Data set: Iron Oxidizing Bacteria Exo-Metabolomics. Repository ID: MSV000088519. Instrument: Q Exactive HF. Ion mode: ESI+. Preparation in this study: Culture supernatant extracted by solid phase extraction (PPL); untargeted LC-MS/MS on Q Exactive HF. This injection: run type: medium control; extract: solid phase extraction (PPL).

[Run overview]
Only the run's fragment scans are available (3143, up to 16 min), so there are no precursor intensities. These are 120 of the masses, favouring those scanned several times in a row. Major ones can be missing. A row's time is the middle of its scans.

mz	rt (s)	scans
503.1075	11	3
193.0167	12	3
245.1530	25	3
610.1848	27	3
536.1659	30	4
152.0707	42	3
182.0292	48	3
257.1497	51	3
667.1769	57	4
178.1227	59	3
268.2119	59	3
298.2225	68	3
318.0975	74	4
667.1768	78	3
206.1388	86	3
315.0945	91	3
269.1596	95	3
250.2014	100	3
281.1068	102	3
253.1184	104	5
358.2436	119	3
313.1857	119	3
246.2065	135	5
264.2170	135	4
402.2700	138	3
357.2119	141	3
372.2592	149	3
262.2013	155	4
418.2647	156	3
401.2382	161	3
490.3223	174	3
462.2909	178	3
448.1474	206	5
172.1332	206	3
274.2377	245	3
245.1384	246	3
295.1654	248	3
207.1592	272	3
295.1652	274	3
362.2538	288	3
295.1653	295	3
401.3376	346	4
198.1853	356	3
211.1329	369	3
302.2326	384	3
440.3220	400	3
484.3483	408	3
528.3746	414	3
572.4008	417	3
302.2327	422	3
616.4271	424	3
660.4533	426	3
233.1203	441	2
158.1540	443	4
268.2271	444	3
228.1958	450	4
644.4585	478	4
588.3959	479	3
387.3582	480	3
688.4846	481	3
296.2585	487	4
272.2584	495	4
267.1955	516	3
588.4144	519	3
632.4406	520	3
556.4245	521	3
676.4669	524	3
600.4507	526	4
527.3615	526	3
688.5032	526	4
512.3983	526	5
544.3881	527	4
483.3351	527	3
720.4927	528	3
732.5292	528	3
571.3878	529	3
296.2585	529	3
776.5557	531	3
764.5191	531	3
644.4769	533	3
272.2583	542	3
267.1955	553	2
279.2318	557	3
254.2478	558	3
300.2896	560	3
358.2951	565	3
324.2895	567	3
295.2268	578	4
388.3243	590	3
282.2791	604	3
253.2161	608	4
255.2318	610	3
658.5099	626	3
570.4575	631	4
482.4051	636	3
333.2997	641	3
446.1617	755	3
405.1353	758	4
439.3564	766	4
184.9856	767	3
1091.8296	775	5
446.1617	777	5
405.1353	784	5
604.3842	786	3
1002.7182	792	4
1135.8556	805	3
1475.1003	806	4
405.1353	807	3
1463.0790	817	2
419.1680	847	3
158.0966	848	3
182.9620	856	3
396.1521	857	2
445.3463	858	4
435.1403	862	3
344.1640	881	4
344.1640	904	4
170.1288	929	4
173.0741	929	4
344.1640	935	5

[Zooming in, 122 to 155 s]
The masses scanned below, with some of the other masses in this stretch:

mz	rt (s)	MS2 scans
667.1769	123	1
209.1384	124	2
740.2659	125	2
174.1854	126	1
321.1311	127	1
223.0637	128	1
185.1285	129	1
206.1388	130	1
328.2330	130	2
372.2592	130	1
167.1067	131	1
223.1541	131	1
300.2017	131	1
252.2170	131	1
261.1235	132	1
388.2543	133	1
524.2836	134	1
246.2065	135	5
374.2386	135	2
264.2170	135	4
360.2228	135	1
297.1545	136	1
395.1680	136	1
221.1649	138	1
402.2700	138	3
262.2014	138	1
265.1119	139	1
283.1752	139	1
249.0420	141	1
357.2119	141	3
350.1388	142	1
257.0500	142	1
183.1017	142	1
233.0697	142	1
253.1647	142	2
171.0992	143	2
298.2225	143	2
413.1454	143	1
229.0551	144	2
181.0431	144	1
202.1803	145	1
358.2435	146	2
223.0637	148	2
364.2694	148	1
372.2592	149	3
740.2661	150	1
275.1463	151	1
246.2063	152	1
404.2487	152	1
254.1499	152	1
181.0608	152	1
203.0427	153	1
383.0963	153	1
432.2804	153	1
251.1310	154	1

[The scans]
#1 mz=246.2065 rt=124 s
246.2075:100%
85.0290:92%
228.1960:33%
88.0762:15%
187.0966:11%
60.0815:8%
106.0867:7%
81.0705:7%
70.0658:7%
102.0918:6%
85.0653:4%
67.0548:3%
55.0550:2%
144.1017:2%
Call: Composition C13H28NO3+; not identified further. (p = 0.99).
Fragment ions:
246.2075 = precursor
228.1960 = C13H26NO2+ loss of H2O
106.0867 = C4H12NO2+
102.0918 = C5H12NO+
88.0762 = C4H10NO+
85.0653 = C5H9O+
85.0290 = C4H5O2+
81.0705 = C6H9+
70.0658 = C4H8N+
60.0815 = C3H10N+

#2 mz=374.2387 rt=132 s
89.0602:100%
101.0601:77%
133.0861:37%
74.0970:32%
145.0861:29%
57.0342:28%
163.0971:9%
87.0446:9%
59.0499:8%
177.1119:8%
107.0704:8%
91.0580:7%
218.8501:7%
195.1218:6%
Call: Composition C15H36NO9+; not identified further. (p = 1.00).
Fragment ions:
177.1119 = C8H17O4+
163.0971 = C7H15O4+
145.0861 = C7H13O3+
133.0861 = C6H13O3+
107.0704 = C4H11O3+
101.0601 = C5H9O2+
89.0602 = C4H9O2+
87.0446 = C4H7O2+
59.0499 = C3H7O+
57.0342 = C3H5O+

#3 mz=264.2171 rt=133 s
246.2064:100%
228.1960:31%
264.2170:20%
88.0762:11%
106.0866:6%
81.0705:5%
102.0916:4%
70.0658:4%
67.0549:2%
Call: Likely formula C13H29NO4 ([M+H]+, ion C13H30NO4+). (p = 0.71).
Fragment ions:
264.2170 = precursor
246.2064 = C13H28NO3+ loss of H2O
228.1960 = C13H26NO2+ loss of 2 H2O
106.0866 = C4H12NO2+
102.0916 = C5H12NO+
88.0762 = C4H10NO+
81.0705 = C6H9+
70.0658 = C4H8N+

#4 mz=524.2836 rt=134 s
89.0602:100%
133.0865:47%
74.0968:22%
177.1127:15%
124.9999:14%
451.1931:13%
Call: Fragments with one fitting formula: 133.0865 C6H13O3+, 89.0602 C4H9O2+, 74.0968 C4H12N+. Possible markers: 133.0865 (polyethylene glycol unit), 89.0602 (polyethylene glycol unit). Ranked ion formulas (unconfirmed): C25H43NNaO9+, score 0.24.

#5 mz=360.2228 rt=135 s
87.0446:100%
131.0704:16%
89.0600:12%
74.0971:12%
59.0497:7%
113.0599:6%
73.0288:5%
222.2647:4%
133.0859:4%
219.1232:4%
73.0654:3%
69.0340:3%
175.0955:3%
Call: Fragments with one fitting formula: 131.0704 C6H11O3+, 113.0599 C6H9O2+, 89.0600 C4H9O2+, 87.0446 C4H7O2+, 74.0971 C4H12N+, 59.0497 C3H7O+.

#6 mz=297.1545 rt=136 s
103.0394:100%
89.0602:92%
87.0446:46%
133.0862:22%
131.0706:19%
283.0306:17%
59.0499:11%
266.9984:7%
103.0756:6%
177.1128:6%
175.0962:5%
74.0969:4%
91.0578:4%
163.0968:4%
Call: Likely formula C12H24O8 ([M+H]+, ion C12H25O8+). (p = 0.97).
Fragment ions:
177.1128 = C8H17O4+
175.0962 = C8H15O4+
133.0862 = C6H13O3+
131.0706 = C6H11O3+
103.0756 = C5H11O2+
103.0394 = C4H7O3+
89.0602 = C4H9O2+
87.0446 = C4H7O2+
59.0499 = C3H7O+

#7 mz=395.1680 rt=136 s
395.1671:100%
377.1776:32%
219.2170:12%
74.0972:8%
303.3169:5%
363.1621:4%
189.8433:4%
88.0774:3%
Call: Composition C15H32KO9+; not identified further. This ion alone may not settle the call.

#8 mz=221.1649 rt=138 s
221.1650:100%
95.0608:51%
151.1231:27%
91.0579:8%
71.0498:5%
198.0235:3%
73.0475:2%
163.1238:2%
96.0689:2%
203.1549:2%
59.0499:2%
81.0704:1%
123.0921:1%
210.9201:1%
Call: Likely formula C13H20N2O ([M+H]+, ion C13H21N2O+). (p = 0.87).
Fragment ions:
221.1650 = precursor
163.1238 = C10H15N2+ loss of C3H6O
151.1231 = C9H15N2+ loss of C4H6O
95.0608 = C5H7N2+
71.0498 = C4H7O+

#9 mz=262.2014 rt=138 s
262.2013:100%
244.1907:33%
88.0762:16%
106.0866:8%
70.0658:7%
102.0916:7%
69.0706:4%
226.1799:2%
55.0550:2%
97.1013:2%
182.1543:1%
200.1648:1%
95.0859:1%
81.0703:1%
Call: Likely formula C13H27NO4 ([M+H]+, ion C13H28NO4+). (p = 0.79).
Fragment ions:
262.2013 = precursor
244.1907 = C13H26NO3+ loss of H2O
182.1543 = C11H20NO+
106.0866 = C4H12NO2+
102.0916 = C5H12NO+
97.1013 = C7H13+
88.0762 = C4H10NO+
70.0658 = C4H8N+
69.0706 = C5H9+
55.0550 = C4H7+
Candidates for C13H27NO4 [M+H]+, with the chance of each:
O=C(O)CCCCCCCCN(CCO)CCO (in silico) (16%)
other (84%)

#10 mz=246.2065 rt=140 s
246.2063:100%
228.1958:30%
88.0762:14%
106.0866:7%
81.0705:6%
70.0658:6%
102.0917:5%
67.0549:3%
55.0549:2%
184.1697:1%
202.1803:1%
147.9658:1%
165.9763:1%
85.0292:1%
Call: Appears at about the same time as scan 3, and the two masses fit one molecule, C13H29NO4, as [M+H]+ there and [M+H-H2O]+ here. The ion is then C13H28NO3+.
Fragment ions:
246.2063 = precursor
228.1958 = C13H26NO2+ loss of H2O
184.1697 = C11H22NO+ loss of C2H6O2
106.0866 = C4H12NO2+
102.0917 = C5H12NO+
88.0762 = C4H10NO+
81.0705 = C6H9+
70.0658 = C4H8N+
67.0549 = C5H7+
55.0549 = C4H7+

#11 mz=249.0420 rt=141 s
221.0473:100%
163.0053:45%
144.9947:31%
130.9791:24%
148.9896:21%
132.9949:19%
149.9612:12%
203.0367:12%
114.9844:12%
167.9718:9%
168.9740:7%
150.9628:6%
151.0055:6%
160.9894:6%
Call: Probably not a sample metabolite as such: iron adduct ion, FeC9H16NO2Na+. (p = 0.82)

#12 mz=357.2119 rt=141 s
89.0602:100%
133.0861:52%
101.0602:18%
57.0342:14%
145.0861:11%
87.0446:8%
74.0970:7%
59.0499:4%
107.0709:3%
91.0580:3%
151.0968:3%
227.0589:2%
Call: Likely formula C15H32O9 ([M+H]+, ion C15H33O9+). (p = 0.99). Class: Glycerolipids.
Fragment ions:
145.0861 = C7H13O3+
133.0861 = C6H13O3+
101.0602 = C5H9O2+
89.0602 = C4H9O2+
87.0446 = C4H7O2+
57.0342 = C3H5O+
Candidates for C15H32O9 [M+H]+, with the chance of each:
1,3-bis[2-[2-(2-hydroxyethoxy)ethoxy]ethoxy]propan-2-ol, OCCOCCOCCOCC(O)COCCOCCOCCO (16%)
other (84%)

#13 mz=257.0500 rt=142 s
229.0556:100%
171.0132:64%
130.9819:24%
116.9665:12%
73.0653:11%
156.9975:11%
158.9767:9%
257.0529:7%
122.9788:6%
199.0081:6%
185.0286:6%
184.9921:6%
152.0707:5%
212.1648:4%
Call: Losses from the precursor: CO to 229.0556. Fragments with one fitting formula: 73.0653 C4H9O+.

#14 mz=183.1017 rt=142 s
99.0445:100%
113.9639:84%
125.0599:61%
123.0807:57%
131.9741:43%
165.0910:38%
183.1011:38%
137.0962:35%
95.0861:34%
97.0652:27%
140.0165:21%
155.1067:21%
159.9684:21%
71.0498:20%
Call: Likely formula C10H14O3 ([M+H]+, ion C10H15O3+). (p = 0.84).
Fragment ions:
183.1011 = precursor
165.0910 = C10H13O2+ loss of H2O
155.1067 = C9H15O2+ loss of CO
137.0962 = C9H13O+ loss of CH2O2
125.0599 = C7H9O2+ loss of C3H6O
123.0807 = C8H11O+ loss of C2H4O2
99.0445 = C5H7O2+ loss of C5H8O
97.0652 = C6H9O+ loss of C4H6O2
95.0861 = C7H11+ loss of C3H4O3
71.0498 = C4H7O+

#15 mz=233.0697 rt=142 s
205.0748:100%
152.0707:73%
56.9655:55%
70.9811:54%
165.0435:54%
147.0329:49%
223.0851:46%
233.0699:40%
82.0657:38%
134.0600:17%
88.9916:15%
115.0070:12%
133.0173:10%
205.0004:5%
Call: Probably not a sample metabolite as such: calcium adduct ion, CaC8H17O5+. (p = 0.78)

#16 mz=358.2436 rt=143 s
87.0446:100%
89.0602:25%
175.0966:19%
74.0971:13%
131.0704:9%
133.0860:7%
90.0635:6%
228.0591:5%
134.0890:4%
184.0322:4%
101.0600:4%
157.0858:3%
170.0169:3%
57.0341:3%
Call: Likely formula C15H32O8 ([M+NH4]+, ion C15H36NO8+). A better scan would help confirm this. (p = 0.92).
Fragment ions:
175.0966 = C8H15O4+
133.0860 = C6H13O3+
131.0704 = C6H11O3+
89.0602 = C4H9O2+
87.0446 = C4H7O2+
Candidates for C15H32O8 [M+NH4]+, with the chance of each:
COCCOCCOCCOCCOCCOCCOCCO (29%)
OCCCOCCOCCOCCOCCOCCOCCO (17%)
CC(O)COCCOCCOCCOCCOCCOCCO (15%)
CC(CO)OCCOCCOCCOCCOCCOCCO (in silico) (3%)
other (36%)

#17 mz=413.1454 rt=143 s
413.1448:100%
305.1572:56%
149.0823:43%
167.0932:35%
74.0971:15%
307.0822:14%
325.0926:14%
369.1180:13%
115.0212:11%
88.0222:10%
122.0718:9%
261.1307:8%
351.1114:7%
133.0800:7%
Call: Fragments with one fitting formula: 167.0932 C7H11N4O+, 149.0823 C7H9N4+, 122.0718 C6H8N3+, 74.0971 C4H12N+.

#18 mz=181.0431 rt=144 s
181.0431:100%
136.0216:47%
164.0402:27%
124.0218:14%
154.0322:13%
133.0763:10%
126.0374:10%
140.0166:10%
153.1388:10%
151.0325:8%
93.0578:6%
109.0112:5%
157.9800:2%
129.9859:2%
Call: Likely formula C8H8N2OS ([M+H]+, ion C8H9N2OS+). (p = 0.83).
Fragment ions:
181.0431 = precursor
164.0402 = C8H8N2S+•
154.0322 = C7H8NOS+ loss of HCN
151.0325 = C7H7N2S+ loss of CH2O
140.0166 = C6H6NOS+ loss of C2H3N
136.0216 = C7H6NS+ loss of CH3NO
133.0763 = C8H9N2+ loss of OS
126.0374 = C6H8NS+ loss of C2HNO
124.0218 = C6H6NS+ loss of C2H3NO
109.0112 = C6H5S+ loss of C2H4N2O
93.0578 = C6H7N+•

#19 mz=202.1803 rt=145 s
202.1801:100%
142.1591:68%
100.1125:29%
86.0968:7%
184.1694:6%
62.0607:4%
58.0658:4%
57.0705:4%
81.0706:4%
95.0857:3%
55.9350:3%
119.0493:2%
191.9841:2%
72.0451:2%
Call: Likely formula C11H23NO2 ([M+H]+, ion C11H24NO2+). (p = 0.95).
Fragment ions:
202.1801 = precursor
184.1694 = C11H22NO+ loss of H2O
142.1591 = C9H20N+ loss of C2H4O2
100.1125 = C6H14N+
95.0857 = C7H11+
86.0968 = C5H12N+
81.0706 = C6H9+
62.0607 = C2H8NO+
58.0658 = C3H8N+
57.0705 = C4H9+

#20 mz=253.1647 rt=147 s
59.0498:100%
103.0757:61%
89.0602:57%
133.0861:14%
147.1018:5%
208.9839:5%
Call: 2,5,8,11,14-Pentaoxahexadecan-16-ol, C11H24O6, [M+H]+, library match (level 2). SMILES COCCOCCOCCOCCOCCO.
Fragment ions:
147.1018 = C7H15O3+
133.0861 = C6H13O3+
103.0757 = C5H11O2+
89.0602 = C4H9O2+
59.0498 = C3H7O+

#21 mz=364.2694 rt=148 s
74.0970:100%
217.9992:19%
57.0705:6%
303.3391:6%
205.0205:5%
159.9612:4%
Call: Ion formula probably C18H38NO6+. (p = 0.75).
Fragment ions:
57.0705 = C4H9+

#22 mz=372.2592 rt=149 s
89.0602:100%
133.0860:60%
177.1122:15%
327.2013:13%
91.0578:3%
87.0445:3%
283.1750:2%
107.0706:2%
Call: Likely formula C16H34O8 ([M+NH4]+, ion C16H38NO8+). (p = 0.94).
Fragment ions:
177.1122 = C8H17O4+
133.0860 = C6H13O3+
89.0602 = C4H9O2+
Candidates for C16H34O8 [M+NH4]+, with the chance of each:
CCOCCOCCOCCOCCOCCOCCOCCO (20%)
other (80%)

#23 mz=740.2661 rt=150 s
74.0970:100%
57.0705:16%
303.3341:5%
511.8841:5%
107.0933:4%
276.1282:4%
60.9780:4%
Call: Fragments with one fitting formula: 74.0970 C4H12N+, 57.0705 C4H9+.

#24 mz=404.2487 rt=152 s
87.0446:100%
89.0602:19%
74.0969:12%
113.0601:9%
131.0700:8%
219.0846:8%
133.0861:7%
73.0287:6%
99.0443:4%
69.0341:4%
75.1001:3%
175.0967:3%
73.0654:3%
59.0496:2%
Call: Ion formula probably C16H38NO10+. This ion alone may not settle the call. (p = 0.76).
Fragment ions:
133.0861 = C6H13O3+
131.0700 = C6H11O3+
113.0601 = C6H9O2+
99.0443 = C5H7O2+
89.0602 = C4H9O2+
87.0446 = C4H7O2+
74.0969 = C4H12N+
73.0287 = C3H5O2+

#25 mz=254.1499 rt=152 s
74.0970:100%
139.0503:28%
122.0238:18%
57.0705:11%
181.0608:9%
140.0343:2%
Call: Best formula C12H19N3O3 as [M+H]+; not identified further.
Fragment ions:
181.0608 = C8H9N2O3+ loss of C4H11N
139.0503 = C6H7N2O2+
122.0238 = C6H4NO2+
74.0970 = C4H12N+
57.0705 = C4H9+

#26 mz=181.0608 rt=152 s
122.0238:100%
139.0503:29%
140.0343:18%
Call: Composition C8H9N2O3+; not identified further. (p = 0.99).
Fragment ions:
140.0343 = C6H6NO3+ loss of C2H3N
139.0503 = C6H7N2O2+ loss of C2H2O
122.0238 = C6H4NO2+ loss of C2H5NO

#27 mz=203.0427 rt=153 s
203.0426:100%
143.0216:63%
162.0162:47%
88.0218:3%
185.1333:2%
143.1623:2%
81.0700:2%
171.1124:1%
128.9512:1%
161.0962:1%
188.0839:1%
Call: Composition C8H8N2NaO3+; not identified further. This ion alone may not settle the call. (p = 0.97).
Fragment ions:
203.0426 = precursor
162.0162 = C6H5NNaO3+ loss of C2H3N
143.0216 = C6H4N2NaO+ loss of C2H4O2

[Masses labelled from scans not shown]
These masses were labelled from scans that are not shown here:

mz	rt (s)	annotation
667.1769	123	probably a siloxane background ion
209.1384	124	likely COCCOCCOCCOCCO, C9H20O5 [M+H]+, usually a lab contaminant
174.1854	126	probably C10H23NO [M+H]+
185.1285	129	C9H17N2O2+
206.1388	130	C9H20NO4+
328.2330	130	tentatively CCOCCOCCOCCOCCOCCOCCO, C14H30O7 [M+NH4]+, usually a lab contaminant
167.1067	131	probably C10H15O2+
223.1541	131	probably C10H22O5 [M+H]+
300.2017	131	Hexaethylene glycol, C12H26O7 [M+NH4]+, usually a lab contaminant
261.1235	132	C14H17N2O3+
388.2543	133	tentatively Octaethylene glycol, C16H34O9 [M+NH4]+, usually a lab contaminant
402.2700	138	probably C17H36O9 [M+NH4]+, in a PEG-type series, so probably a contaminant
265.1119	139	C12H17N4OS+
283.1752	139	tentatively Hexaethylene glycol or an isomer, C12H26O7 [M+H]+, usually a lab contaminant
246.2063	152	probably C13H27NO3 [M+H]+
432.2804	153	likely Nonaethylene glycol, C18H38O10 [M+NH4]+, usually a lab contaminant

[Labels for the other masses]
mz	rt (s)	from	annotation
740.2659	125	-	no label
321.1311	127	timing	probably [M+K]+ of the molecule that gives 300.2017 (Hexaethylene glycol), usually a lab contaminant
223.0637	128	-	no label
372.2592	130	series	probably a PEG-type polymer or detergent, one of a series 44.026 Da apart in neutral mass
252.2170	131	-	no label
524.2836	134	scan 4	no label
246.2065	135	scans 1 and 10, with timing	probably [M+H-H2O]+ of the molecule that gives 264.2170 (C13H29NO4)
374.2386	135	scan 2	C15H36NO9+, in a PEG-type series, so probably a contaminant
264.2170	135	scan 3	probably C13H29NO4 [M+H]+
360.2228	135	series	probably a PEG-type polymer or detergent, one of a series 44.026 Da apart in neutral mass
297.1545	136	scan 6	probably C12H24O8 [M+H]+
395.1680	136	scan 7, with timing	probably [M+K]+ of the molecule that gives 357.2119 (C15H32O9), in a PEG-type series, so probably a contaminant
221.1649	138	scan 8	probably C13H20N2O [M+H]+
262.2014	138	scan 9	probably C13H27NO4 [M+H]+
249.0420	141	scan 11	probably an iron adduct ion
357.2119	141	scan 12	probably C15H32O9 [M+H]+, in a PEG-type series, so probably a contaminant
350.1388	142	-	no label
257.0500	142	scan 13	no label
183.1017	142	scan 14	probably C10H14O3 [M+H]+
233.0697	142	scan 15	probably a calcium adduct ion
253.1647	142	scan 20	putatively 2,5,8,11,14-Pentaoxahexadecan-16-ol, C11H24O6 [M+H]+, usually a lab contaminant
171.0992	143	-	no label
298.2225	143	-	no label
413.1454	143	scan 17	no label
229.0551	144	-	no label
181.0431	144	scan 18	probably C8H8N2OS [M+H]+
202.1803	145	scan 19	probably C11H23NO2 [M+H]+
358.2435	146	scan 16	probably C15H32O8 [M+NH4]+, in a PEG-type series, so probably a contaminant
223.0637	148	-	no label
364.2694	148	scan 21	tentatively C18H38NO6+
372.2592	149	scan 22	probably C16H34O8 [M+NH4]+, in a PEG-type series, so probably a contaminant
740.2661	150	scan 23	no label
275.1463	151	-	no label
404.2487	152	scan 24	tentatively C16H38NO10+, in a PEG-type series, so probably a contaminant
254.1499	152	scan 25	probably C12H19N3O3 [M+H]+
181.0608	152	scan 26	C8H9N2O3+
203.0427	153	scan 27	probably C8H8N2NaO3+
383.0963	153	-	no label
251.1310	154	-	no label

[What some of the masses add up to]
- At 131 s, 2 masses probably come from one molecule, Hexaethylene glycol (C12H26O7), usually a lab contaminant: 300.2017 [M+NH4]+ and 321.1311 [M+K]+.
- At 135 s, 2 masses probably come from one molecule, C13H29NO4: 264.2170 [M+H]+ and 246.2065 [M+H-H2O]+.
- At 141 s, 2 masses probably come from one molecule, C15H32O9, in a PEG-type series, so probably a contaminant: 357.2119 [M+H]+ and 395.1680 [M+K]+.